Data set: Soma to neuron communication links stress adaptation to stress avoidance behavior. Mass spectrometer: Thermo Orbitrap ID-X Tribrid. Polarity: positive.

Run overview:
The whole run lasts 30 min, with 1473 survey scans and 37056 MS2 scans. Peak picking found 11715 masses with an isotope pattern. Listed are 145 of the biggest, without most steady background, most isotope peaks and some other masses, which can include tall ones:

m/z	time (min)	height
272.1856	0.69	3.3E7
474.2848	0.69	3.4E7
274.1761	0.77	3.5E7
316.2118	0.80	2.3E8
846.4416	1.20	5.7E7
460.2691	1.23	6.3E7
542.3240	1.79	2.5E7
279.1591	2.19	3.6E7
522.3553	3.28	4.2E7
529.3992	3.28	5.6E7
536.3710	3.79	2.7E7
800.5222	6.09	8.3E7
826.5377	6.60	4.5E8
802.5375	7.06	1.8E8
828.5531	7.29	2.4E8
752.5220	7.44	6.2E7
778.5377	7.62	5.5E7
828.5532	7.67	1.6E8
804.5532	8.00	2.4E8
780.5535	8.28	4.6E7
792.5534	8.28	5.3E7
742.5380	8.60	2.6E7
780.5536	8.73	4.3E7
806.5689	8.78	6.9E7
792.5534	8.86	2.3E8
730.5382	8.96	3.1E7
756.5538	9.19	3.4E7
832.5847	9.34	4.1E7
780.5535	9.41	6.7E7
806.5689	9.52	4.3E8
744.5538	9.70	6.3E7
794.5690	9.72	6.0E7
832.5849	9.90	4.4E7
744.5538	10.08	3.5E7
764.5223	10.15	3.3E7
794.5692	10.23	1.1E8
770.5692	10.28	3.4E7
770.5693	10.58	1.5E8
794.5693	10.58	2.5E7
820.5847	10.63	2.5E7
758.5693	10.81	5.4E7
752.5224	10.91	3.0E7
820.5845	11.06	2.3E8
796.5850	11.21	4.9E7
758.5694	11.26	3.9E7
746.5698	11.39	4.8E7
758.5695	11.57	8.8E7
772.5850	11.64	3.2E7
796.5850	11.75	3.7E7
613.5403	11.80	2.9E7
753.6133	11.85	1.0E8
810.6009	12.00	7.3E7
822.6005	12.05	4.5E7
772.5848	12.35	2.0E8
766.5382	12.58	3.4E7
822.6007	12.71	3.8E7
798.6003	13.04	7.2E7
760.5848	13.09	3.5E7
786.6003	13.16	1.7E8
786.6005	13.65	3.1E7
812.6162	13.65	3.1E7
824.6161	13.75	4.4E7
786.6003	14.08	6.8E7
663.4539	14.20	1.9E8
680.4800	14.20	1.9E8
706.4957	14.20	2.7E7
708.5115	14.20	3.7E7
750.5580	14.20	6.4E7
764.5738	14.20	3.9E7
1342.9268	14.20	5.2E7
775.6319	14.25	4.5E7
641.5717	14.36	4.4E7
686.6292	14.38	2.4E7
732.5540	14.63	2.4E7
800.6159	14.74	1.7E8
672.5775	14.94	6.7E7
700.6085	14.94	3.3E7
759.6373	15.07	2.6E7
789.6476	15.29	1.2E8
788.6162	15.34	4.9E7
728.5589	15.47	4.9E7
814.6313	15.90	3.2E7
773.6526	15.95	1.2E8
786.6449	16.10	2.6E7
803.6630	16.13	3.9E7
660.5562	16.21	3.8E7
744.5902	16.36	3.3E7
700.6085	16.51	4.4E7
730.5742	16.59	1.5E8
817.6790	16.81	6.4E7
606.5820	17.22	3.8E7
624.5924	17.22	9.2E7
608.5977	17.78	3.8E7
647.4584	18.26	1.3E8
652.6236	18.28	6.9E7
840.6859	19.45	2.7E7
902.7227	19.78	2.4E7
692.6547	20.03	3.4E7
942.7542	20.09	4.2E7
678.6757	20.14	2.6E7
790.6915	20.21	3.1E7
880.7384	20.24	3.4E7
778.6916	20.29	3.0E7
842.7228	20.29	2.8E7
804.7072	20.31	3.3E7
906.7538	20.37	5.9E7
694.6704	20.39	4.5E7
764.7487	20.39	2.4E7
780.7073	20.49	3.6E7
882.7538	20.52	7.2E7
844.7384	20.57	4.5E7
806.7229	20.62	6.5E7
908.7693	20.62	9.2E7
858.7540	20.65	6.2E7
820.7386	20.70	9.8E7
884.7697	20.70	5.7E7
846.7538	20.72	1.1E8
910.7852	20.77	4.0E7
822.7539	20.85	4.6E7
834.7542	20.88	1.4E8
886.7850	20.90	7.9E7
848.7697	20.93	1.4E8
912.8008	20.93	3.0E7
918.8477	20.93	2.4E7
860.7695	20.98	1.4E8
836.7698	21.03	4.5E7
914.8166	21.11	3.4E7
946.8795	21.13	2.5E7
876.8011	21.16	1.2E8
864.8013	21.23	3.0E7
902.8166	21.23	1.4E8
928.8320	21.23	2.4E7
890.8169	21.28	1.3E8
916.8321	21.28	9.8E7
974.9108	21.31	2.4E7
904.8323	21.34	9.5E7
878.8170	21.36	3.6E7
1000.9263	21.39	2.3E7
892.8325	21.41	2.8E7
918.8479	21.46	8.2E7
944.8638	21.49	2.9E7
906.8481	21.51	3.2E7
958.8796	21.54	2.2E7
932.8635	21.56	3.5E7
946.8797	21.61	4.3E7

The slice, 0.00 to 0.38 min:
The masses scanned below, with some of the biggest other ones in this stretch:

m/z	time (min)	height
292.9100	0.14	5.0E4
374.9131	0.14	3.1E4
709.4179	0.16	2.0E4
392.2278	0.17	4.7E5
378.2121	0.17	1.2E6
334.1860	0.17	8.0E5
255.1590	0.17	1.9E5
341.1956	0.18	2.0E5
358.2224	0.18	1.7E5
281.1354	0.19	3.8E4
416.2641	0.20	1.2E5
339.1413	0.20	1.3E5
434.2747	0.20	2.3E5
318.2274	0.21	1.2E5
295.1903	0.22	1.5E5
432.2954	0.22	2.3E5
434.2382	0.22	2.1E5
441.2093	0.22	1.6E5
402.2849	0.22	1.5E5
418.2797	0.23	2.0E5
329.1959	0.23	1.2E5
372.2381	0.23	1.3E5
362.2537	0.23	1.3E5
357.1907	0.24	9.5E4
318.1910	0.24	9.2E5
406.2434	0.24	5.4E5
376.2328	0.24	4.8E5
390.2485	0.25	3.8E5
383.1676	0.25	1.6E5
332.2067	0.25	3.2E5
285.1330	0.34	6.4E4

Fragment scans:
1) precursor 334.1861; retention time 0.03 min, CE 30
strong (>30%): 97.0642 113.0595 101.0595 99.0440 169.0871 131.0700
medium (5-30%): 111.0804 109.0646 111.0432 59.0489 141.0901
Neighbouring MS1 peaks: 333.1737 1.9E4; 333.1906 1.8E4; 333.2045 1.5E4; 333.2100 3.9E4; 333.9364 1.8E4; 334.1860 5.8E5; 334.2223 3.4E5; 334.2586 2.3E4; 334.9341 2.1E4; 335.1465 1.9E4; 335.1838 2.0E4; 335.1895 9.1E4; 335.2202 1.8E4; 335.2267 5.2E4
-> C15H28NO7+; most likely C15H24O7 as [M+NH4]+. No structure assigned. Confidence 0.79.
Peak formulas, by exact mass: 59.0489 C3H7O+ | 97.0642 C6H9O+ | 99.0440 C5H7O2+ | 101.0595 C5H9O2+ | 109.0646 C7H9O+ | 111.0432 C6H7O2+ | 111.0804 C7H11O+ | 113.0595 C6H9O2+ | 131.0700 C6H11O3+ | 141.0901 C8H13O2+

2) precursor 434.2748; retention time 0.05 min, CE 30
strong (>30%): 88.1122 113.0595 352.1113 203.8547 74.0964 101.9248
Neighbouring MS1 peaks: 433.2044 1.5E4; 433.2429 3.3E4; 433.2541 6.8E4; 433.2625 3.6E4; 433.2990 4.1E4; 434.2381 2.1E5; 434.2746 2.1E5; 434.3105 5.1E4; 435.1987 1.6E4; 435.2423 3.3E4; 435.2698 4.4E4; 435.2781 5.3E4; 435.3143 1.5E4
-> Ion formula probably C21H40NO8+. This scan alone may not settle the call. Confidence 0.80. The spectrum may be mixed.
Peak formulas, by exact mass: 74.0964 C4H12N+ | 88.1122 C5H14N+ | 113.0595 C6H9O2+

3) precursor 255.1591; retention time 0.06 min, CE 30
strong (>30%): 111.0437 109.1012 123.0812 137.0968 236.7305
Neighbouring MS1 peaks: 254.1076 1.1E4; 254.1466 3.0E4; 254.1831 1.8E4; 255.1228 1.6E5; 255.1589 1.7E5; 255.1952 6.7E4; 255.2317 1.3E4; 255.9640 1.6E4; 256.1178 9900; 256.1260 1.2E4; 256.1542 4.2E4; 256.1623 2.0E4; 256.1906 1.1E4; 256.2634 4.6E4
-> Ion formula probably C14H23O4+. Confidence 0.85. The spectrum may be mixed.
Peak formulas, by exact mass: 109.1012 C8H13+ | 111.0437 C6H7O2+ | 123.0812 C8H11O+ | 137.0968 C9H13O+

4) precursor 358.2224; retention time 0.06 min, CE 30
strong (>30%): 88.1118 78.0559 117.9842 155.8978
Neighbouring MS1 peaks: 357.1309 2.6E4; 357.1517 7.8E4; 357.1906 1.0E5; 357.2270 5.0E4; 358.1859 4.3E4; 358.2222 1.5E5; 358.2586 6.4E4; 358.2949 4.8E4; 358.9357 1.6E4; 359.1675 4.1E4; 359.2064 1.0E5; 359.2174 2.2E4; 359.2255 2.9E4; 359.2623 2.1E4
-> Ion formula probably C18H32NO6+. This scan alone may not settle the call. The spectrum may be mixed.

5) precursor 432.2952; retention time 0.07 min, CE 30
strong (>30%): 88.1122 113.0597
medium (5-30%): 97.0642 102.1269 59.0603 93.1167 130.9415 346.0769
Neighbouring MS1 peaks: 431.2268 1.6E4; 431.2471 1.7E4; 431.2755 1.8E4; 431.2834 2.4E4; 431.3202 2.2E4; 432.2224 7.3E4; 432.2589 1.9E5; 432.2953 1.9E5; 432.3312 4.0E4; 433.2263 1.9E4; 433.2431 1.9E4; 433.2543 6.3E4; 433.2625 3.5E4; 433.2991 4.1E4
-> Ion formula probably C22H42NO7+. This scan alone may not settle the call. Confidence 0.87. The spectrum may be mixed.
Peak formulas, by exact mass: 88.1122 C5H14N+ | 97.0642 C6H9O+ | 102.1269 C6H16N+ | 113.0597 C6H9O2+

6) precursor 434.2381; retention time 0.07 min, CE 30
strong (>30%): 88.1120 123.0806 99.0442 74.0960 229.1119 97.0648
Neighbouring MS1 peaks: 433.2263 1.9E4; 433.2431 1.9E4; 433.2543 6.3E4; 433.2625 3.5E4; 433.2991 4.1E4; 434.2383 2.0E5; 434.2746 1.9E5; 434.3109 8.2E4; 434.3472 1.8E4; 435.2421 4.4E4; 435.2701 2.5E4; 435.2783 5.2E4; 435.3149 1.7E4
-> Ion formula probably C20H36NO9+. Confidence 0.51. The spectrum may be mixed.
Peak formulas, by exact mass: 74.0960 C4H12N+ | 88.1120 C5H14N+ | 97.0648 C6H9O+ | 99.0442 C5H7O2+ | 123.0806 C8H11O+

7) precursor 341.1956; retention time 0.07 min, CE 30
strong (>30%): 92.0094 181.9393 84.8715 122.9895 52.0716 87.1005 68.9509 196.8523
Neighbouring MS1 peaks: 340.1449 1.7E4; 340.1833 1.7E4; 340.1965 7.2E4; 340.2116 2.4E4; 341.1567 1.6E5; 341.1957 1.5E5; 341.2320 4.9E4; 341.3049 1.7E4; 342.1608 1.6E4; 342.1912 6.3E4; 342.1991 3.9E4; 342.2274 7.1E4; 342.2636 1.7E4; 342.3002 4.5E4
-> Ion formula probably C18H29O6+. This scan alone may not settle the call. Much of the strong signal is not assigned to this ion. The spectrum may be mixed.

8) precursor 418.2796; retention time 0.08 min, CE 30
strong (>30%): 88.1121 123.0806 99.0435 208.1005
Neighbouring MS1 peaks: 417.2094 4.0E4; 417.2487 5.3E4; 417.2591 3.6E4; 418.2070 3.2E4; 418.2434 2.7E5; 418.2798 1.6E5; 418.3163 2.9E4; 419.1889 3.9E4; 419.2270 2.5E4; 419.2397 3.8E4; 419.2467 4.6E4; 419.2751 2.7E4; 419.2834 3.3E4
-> Ion formula probably C21H40NO7+. This scan alone may not settle the call. Confidence 0.69. The spectrum may be mixed.
Peak formulas, by exact mass: 88.1121 C5H14N+ | 99.0435 C5H7O2+ | 123.0806 C8H11O+

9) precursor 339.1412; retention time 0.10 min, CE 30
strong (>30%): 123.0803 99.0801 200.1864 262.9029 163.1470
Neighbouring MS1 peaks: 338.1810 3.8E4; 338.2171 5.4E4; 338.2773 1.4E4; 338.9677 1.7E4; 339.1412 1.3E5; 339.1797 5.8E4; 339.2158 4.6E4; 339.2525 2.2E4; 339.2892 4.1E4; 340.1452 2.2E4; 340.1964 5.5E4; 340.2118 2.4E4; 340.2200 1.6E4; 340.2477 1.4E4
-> Ion formula probably C15H24NaO7+. This scan alone may not settle the call. Confidence 0.71. The spectrum may be mixed.
Peak formulas, by exact mass: 99.0801 C6H11O+ | 123.0803 C8H11O+ | 163.1470 C12H19+

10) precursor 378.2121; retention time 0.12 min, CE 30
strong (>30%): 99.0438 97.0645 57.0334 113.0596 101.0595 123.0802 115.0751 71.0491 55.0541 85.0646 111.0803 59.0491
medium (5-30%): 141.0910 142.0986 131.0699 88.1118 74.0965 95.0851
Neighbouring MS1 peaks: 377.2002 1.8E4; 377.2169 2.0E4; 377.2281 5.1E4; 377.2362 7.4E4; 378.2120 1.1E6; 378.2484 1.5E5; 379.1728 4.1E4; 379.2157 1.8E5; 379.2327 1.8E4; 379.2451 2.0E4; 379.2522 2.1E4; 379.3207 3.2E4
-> The ion is C17H32NO8+. Confidence 0.91.
Peak formulas, by exact mass: 55.0541 C4H7+ | 57.0334 C3H5O+ | 59.0491 C3H7O+ | 71.0491 C4H7O+ | 85.0646 C5H9O+ | 95.0851 C7H11+ | 97.0645 C6H9O+ | 99.0438 C5H7O2+ | 101.0595 C5H9O2+ | 111.0803 C7H11O+ | 113.0596 C6H9O2+ | 115.0751 C6H11O2+ | 123.0802 C8H11O+ | 131.0699 C6H11O3+ | 141.0910 C8H13O2+

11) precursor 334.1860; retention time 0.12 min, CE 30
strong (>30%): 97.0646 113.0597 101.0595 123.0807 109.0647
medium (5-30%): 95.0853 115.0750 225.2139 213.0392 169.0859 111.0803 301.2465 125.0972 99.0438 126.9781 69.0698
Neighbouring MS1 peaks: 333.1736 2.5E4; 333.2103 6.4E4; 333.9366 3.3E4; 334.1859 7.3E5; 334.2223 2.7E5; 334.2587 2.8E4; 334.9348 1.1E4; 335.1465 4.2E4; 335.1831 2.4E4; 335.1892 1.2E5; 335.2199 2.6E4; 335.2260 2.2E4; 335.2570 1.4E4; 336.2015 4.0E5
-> The ion is C15H28NO7+. Confidence 0.97.
Peak formulas, by exact mass: 69.0698 C5H9+ | 95.0853 C7H11+ | 97.0646 C6H9O+ | 99.0438 C5H7O2+ | 101.0595 C5H9O2+ | 109.0647 C7H9O+ | 111.0803 C7H11O+ | 113.0597 C6H9O2+ | 115.0750 C6H11O2+ | 123.0807 C8H11O+ | 169.0859 C9H13O3+

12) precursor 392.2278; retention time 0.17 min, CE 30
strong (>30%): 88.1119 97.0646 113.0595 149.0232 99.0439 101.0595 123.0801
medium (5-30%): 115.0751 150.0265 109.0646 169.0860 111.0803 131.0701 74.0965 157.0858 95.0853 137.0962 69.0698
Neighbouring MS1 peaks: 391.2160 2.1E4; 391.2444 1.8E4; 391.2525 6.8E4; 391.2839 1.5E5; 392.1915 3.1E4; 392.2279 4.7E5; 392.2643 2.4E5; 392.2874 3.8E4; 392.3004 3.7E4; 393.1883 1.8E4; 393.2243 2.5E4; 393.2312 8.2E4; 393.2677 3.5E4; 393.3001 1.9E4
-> The ion is C18H34NO8+. Confidence 0.99.
Peak formulas, by exact mass: 69.0698 C5H9+ | 95.0853 C7H11+ | 97.0646 C6H9O+ | 99.0439 C5H7O2+ | 101.0595 C5H9O2+ | 109.0646 C7H9O+ | 111.0803 C7H11O+ | 113.0595 C6H9O2+ | 115.0751 C6H11O2+ | 123.0801 C8H11O+ | 131.0701 C6H11O3+ | 137.0962 C9H13O+ | 149.0232 C8H5O3+ | 157.0858 C8H13O3+ | 169.0860 C9H13O3+

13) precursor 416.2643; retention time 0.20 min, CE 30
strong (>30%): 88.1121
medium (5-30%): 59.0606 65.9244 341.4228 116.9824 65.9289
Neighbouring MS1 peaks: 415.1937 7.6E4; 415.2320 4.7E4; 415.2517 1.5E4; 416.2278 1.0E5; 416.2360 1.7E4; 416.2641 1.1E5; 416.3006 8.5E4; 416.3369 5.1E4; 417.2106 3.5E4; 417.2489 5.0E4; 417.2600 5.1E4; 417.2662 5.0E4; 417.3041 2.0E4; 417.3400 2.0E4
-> Ion formula probably C21H38NO7+. This scan alone may not settle the call. Confidence 0.81. The spectrum may be mixed.
Peak formulas, by exact mass: 88.1121 C5H14N+ | 116.9824 C3HO5+

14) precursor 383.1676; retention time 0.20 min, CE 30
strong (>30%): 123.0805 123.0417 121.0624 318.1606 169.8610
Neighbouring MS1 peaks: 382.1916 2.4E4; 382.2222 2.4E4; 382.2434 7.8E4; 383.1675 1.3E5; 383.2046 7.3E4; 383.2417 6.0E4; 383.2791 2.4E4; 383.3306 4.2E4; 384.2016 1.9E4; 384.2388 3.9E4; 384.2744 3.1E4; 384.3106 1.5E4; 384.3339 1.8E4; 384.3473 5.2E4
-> C17H28NaO8+; most likely C17H28O8 as [M+Na]+. No structure assigned. Another ion of the same compound would help confirm this. Confidence 0.72. The spectrum may be mixed.
Peak formulas, by exact mass: 121.0624 C6H10NaO+ | 123.0417 C5H8NaO2+ | 123.0805 C8H11O+

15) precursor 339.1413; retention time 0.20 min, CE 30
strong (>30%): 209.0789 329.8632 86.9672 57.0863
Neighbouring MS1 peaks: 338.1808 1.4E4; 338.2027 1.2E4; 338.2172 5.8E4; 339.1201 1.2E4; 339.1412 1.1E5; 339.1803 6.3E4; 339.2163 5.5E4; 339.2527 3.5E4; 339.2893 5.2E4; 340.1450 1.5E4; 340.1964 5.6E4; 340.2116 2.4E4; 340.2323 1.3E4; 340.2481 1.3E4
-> Ion formula probably C15H24NaO7+. This scan alone may not settle the call. Much of the strong signal is not assigned to this ion. The spectrum may be mixed.

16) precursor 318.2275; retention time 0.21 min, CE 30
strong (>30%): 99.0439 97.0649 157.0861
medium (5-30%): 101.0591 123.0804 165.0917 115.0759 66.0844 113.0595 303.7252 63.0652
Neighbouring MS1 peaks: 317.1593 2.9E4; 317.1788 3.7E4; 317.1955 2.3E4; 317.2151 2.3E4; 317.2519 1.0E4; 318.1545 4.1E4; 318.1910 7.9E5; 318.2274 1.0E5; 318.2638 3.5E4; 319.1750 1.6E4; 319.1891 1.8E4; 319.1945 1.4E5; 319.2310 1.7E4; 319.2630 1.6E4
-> Ion formula probably C16H32NO5+. Confidence 0.83. The spectrum may be mixed.
Peak formulas, by exact mass: 97.0649 C6H9O+ | 99.0439 C5H7O2+ | 101.0591 C5H9O2+ | 113.0595 C6H9O2+ | 115.0759 C6H11O2+ | 123.0804 C8H11O+ | 157.0861 C8H13O3+ | 165.0917 C10H13O2+

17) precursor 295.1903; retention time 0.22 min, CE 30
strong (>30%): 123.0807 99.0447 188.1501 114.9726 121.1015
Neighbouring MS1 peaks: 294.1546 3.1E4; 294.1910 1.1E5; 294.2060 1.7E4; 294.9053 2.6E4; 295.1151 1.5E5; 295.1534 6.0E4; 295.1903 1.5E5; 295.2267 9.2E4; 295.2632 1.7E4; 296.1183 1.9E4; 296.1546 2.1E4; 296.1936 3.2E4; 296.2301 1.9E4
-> Ion formula probably C17H27O4+. Confidence 0.84. The spectrum may be mixed.
Peak formulas, by exact mass: 99.0447 C5H7O2+ | 121.1015 C9H13+ | 123.0807 C8H11O+

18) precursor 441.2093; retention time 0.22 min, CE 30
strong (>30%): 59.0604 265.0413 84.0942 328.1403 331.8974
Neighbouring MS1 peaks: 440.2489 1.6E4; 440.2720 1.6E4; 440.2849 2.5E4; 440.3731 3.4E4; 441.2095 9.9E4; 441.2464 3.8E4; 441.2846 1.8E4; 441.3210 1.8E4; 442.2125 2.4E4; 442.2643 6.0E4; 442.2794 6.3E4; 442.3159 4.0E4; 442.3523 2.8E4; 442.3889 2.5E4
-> The ion is C20H34NaO9+. Another ion of the same compound would help confirm this. Much of the strong signal is not assigned to this ion.

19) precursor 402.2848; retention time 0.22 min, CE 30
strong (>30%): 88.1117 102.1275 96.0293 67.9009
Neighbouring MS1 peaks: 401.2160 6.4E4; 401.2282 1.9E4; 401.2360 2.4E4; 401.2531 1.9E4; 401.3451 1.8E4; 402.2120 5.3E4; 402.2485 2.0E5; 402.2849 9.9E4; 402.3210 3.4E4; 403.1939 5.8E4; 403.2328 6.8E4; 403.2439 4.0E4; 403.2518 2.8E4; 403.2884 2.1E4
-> Ion formula probably C21H40NO6+. Confidence 0.68. The spectrum may be mixed.
Peak formulas, by exact mass: 88.1117 C5H14N+ | 96.0293 CH6NO4+ | 102.1275 C6H16N+

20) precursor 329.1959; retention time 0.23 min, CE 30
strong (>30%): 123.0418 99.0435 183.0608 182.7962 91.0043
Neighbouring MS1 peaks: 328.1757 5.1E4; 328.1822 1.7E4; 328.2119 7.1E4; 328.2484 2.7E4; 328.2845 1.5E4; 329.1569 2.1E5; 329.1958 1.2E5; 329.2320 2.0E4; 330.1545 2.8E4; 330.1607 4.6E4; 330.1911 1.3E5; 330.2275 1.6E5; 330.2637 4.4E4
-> Ion formula probably C17H29O6+. Another ion of the same compound would help confirm this. Much of the strong signal is not assigned to this ion. The spectrum may be mixed.

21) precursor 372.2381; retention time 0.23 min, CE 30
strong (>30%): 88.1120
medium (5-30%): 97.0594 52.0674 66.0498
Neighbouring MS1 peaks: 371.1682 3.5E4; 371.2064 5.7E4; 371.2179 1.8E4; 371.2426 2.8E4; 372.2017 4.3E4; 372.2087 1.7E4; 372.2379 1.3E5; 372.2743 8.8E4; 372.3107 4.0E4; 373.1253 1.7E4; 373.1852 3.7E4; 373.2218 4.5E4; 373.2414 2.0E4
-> Ion formula probably C19H34NO6+. Another ion of the same compound would help confirm this. Confidence 0.80. The spectrum may be mixed.
Peak formulas, by exact mass: 88.1120 C5H14N+

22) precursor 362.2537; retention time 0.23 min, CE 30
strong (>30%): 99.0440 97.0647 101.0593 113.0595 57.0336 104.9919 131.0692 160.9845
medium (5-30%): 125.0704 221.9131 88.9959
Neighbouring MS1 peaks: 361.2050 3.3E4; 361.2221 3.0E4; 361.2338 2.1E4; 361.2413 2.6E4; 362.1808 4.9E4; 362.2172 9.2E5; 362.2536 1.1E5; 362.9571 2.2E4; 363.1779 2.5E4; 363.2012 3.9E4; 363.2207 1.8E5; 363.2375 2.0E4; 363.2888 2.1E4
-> Ion formula probably C18H36NO6+. Confidence 0.62. The spectrum may be mixed.
Peak formulas, by exact mass: 57.0336 C3H5O+ | 97.0647 C6H9O+ | 99.0440 C5H7O2+ | 101.0593 C5H9O2+ | 113.0595 C6H9O2+ | 131.0692 C6H11O3+

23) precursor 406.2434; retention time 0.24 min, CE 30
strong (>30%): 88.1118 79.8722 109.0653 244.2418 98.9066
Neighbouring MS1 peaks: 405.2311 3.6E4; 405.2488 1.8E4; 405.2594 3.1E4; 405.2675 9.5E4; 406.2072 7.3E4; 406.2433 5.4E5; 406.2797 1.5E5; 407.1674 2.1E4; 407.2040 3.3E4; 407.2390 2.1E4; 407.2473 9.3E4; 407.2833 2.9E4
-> Ion formula probably C19H36NO8+. This scan alone may not settle the call. Confidence 0.70.
Peak formulas, by exact mass: 88.1118 C5H14N+ | 109.0653 C7H9O+

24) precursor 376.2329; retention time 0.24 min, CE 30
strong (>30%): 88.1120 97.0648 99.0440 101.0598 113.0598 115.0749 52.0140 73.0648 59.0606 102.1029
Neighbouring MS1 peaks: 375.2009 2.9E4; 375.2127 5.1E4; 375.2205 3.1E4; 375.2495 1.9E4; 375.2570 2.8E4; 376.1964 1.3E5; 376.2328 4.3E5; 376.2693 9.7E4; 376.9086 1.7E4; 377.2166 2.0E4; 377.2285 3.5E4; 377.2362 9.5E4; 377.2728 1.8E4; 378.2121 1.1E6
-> Ion formula probably C18H34NO7+. This scan alone may not settle the call. Confidence 0.86.
Peak formulas, by exact mass: 73.0648 C4H9O+ | 88.1120 C5H14N+ | 97.0648 C6H9O+ | 99.0440 C5H7O2+ | 101.0598 C5H9O2+ | 113.0598 C6H9O2+ | 115.0749 C6H11O2+

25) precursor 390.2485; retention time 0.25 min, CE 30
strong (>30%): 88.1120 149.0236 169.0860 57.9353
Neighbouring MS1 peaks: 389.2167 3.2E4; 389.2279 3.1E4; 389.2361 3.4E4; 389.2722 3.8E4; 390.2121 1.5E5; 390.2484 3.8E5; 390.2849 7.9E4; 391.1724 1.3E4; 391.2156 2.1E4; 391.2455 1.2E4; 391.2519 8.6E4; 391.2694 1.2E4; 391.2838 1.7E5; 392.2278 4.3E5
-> Ion formula probably C19H36NO7+. This scan alone may not settle the call. Confidence 0.85.
Peak formulas, by exact mass: 88.1120 C5H14N+ | 149.0236 C8H5O3+ | 169.0860 C9H13O3+

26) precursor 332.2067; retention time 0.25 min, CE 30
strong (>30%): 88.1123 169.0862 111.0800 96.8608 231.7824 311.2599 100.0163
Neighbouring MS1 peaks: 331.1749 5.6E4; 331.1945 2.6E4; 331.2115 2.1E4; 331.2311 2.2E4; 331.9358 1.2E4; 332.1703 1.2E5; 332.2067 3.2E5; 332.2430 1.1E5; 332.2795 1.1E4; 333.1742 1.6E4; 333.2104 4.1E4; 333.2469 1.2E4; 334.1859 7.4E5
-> Ion formula probably C16H30NO6+. This scan alone may not settle the call. Confidence 0.89.
Peak formulas, by exact mass: 88.1123 C5H14N+ | 111.0800 C7H11O+ | 169.0862 C9H13O3+

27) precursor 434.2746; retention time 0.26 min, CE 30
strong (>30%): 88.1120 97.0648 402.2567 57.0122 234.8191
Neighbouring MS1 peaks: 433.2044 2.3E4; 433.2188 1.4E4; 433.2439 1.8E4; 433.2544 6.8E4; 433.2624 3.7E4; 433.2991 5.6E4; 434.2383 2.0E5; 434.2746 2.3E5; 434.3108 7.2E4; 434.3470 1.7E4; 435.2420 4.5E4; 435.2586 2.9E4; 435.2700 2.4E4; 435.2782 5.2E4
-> Ion formula probably C21H40NO8+. This scan alone may not settle the call. Confidence 0.80. The spectrum may be mixed.
Peak formulas, by exact mass: 88.1120 C5H14N+ | 97.0648 C6H9O+

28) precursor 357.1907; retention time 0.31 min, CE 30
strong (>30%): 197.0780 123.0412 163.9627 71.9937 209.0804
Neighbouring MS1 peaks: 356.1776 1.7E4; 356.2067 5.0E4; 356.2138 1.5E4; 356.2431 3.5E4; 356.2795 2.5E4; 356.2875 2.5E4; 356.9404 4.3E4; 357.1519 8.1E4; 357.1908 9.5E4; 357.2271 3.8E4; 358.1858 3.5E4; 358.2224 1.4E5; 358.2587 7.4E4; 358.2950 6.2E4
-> Ion formula probably C18H29O7+. Another ion of the same compound would help confirm this. Much of the strong signal is not assigned to this ion. The spectrum may be mixed.

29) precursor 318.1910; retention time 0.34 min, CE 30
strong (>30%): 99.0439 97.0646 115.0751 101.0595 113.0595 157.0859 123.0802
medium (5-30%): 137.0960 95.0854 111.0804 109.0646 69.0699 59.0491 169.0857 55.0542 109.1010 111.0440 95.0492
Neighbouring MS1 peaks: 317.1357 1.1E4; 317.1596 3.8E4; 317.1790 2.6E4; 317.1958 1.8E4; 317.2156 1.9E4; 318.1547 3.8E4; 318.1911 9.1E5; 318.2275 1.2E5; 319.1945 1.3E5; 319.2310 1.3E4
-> The ion is C15H28NO6+. Confidence 0.94.
Peak formulas, by exact mass: 55.0542 C4H7+ | 59.0491 C3H7O+ | 69.0699 C5H9+ | 95.0492 C6H7O+ | 95.0854 C7H11+ | 97.0646 C6H9O+ | 99.0439 C5H7O2+ | 101.0595 C5H9O2+ | 109.0646 C7H9O+ | 109.1010 C8H13+ | 111.0440 C6H7O2+ | 111.0804 C7H11O+ | 113.0595 C6H9O2+ | 115.0751 C6H11O2+ | 123.0802 C8H11O+ | 137.0960 C9H13O+ | 157.0859 C8H13O3+ | 169.0857 C9H13O3+

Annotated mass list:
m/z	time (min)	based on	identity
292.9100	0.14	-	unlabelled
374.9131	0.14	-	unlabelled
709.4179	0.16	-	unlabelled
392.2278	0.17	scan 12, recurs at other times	C18H34NO8+ (perhaps background, or a peak's tail)
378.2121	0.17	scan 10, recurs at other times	C17H32NO8+ (perhaps background, or a peak's tail)
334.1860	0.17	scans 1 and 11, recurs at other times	probably C15H24O7 [M+NH4]+ (perhaps background, or a peak's tail)
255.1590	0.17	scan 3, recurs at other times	tentatively C14H23O4+ (the spectrum may be mixed) (perhaps background, or a peak's tail)
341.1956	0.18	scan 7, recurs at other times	tentatively C18H29O6+ (the spectrum may be mixed) (perhaps background, or a peak's tail)
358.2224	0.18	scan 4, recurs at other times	tentatively C18H32NO6+ (the spectrum may be mixed) (perhaps background, or a peak's tail)
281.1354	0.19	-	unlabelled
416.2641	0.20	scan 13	tentatively C21H38NO7+ (the spectrum may be mixed)
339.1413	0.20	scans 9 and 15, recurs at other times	tentatively C15H24NaO7+ (the spectrum may be mixed) (perhaps background, or a peak's tail)
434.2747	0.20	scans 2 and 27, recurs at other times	tentatively C21H40NO8+ (the spectrum may be mixed) (perhaps background, or a peak's tail)
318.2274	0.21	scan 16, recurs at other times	tentatively C16H32NO5+ (the spectrum may be mixed) (perhaps background, or a peak's tail)
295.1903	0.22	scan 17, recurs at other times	tentatively C17H27O4+ (the spectrum may be mixed) (perhaps background, or a peak's tail)
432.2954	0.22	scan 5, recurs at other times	tentatively C22H42NO7+ (the spectrum may be mixed) (perhaps background, or a peak's tail)
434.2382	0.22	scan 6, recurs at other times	tentatively C20H36NO9+ (the spectrum may be mixed) (perhaps background, or a peak's tail)
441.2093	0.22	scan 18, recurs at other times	probably C20H34NaO9+ (the spectrum may be mixed) (perhaps background, or a peak's tail)
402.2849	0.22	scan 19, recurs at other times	tentatively C21H40NO6+ (the spectrum may be mixed) (perhaps background, or a peak's tail)
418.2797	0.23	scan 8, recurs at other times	tentatively C21H40NO7+ (the spectrum may be mixed) (perhaps background, or a peak's tail)
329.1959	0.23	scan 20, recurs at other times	tentatively C17H29O6+ (the spectrum may be mixed) (perhaps background, or a peak's tail)
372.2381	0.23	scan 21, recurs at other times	tentatively C19H34NO6+ (the spectrum may be mixed) (perhaps background, or a peak's tail)
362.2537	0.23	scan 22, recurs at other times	tentatively C18H36NO6+ (the spectrum may be mixed) (perhaps background, or a peak's tail)
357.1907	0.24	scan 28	tentatively C18H29O7+ (the spectrum may be mixed)
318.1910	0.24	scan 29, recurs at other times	C15H28NO6+ (perhaps background, or a peak's tail)
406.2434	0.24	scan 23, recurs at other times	tentatively C19H36NO8+ (perhaps background, or a peak's tail)
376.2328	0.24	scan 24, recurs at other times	tentatively C18H34NO7+ (perhaps background, or a peak's tail)
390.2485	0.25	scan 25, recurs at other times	tentatively C19H36NO7+ (perhaps background, or a peak's tail)
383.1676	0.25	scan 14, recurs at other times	probably C17H28O8 [M+Na]+ (the spectrum may be mixed) (perhaps background, or a peak's tail)
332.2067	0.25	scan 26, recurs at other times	tentatively C16H30NO6+ (perhaps background, or a peak's tail)
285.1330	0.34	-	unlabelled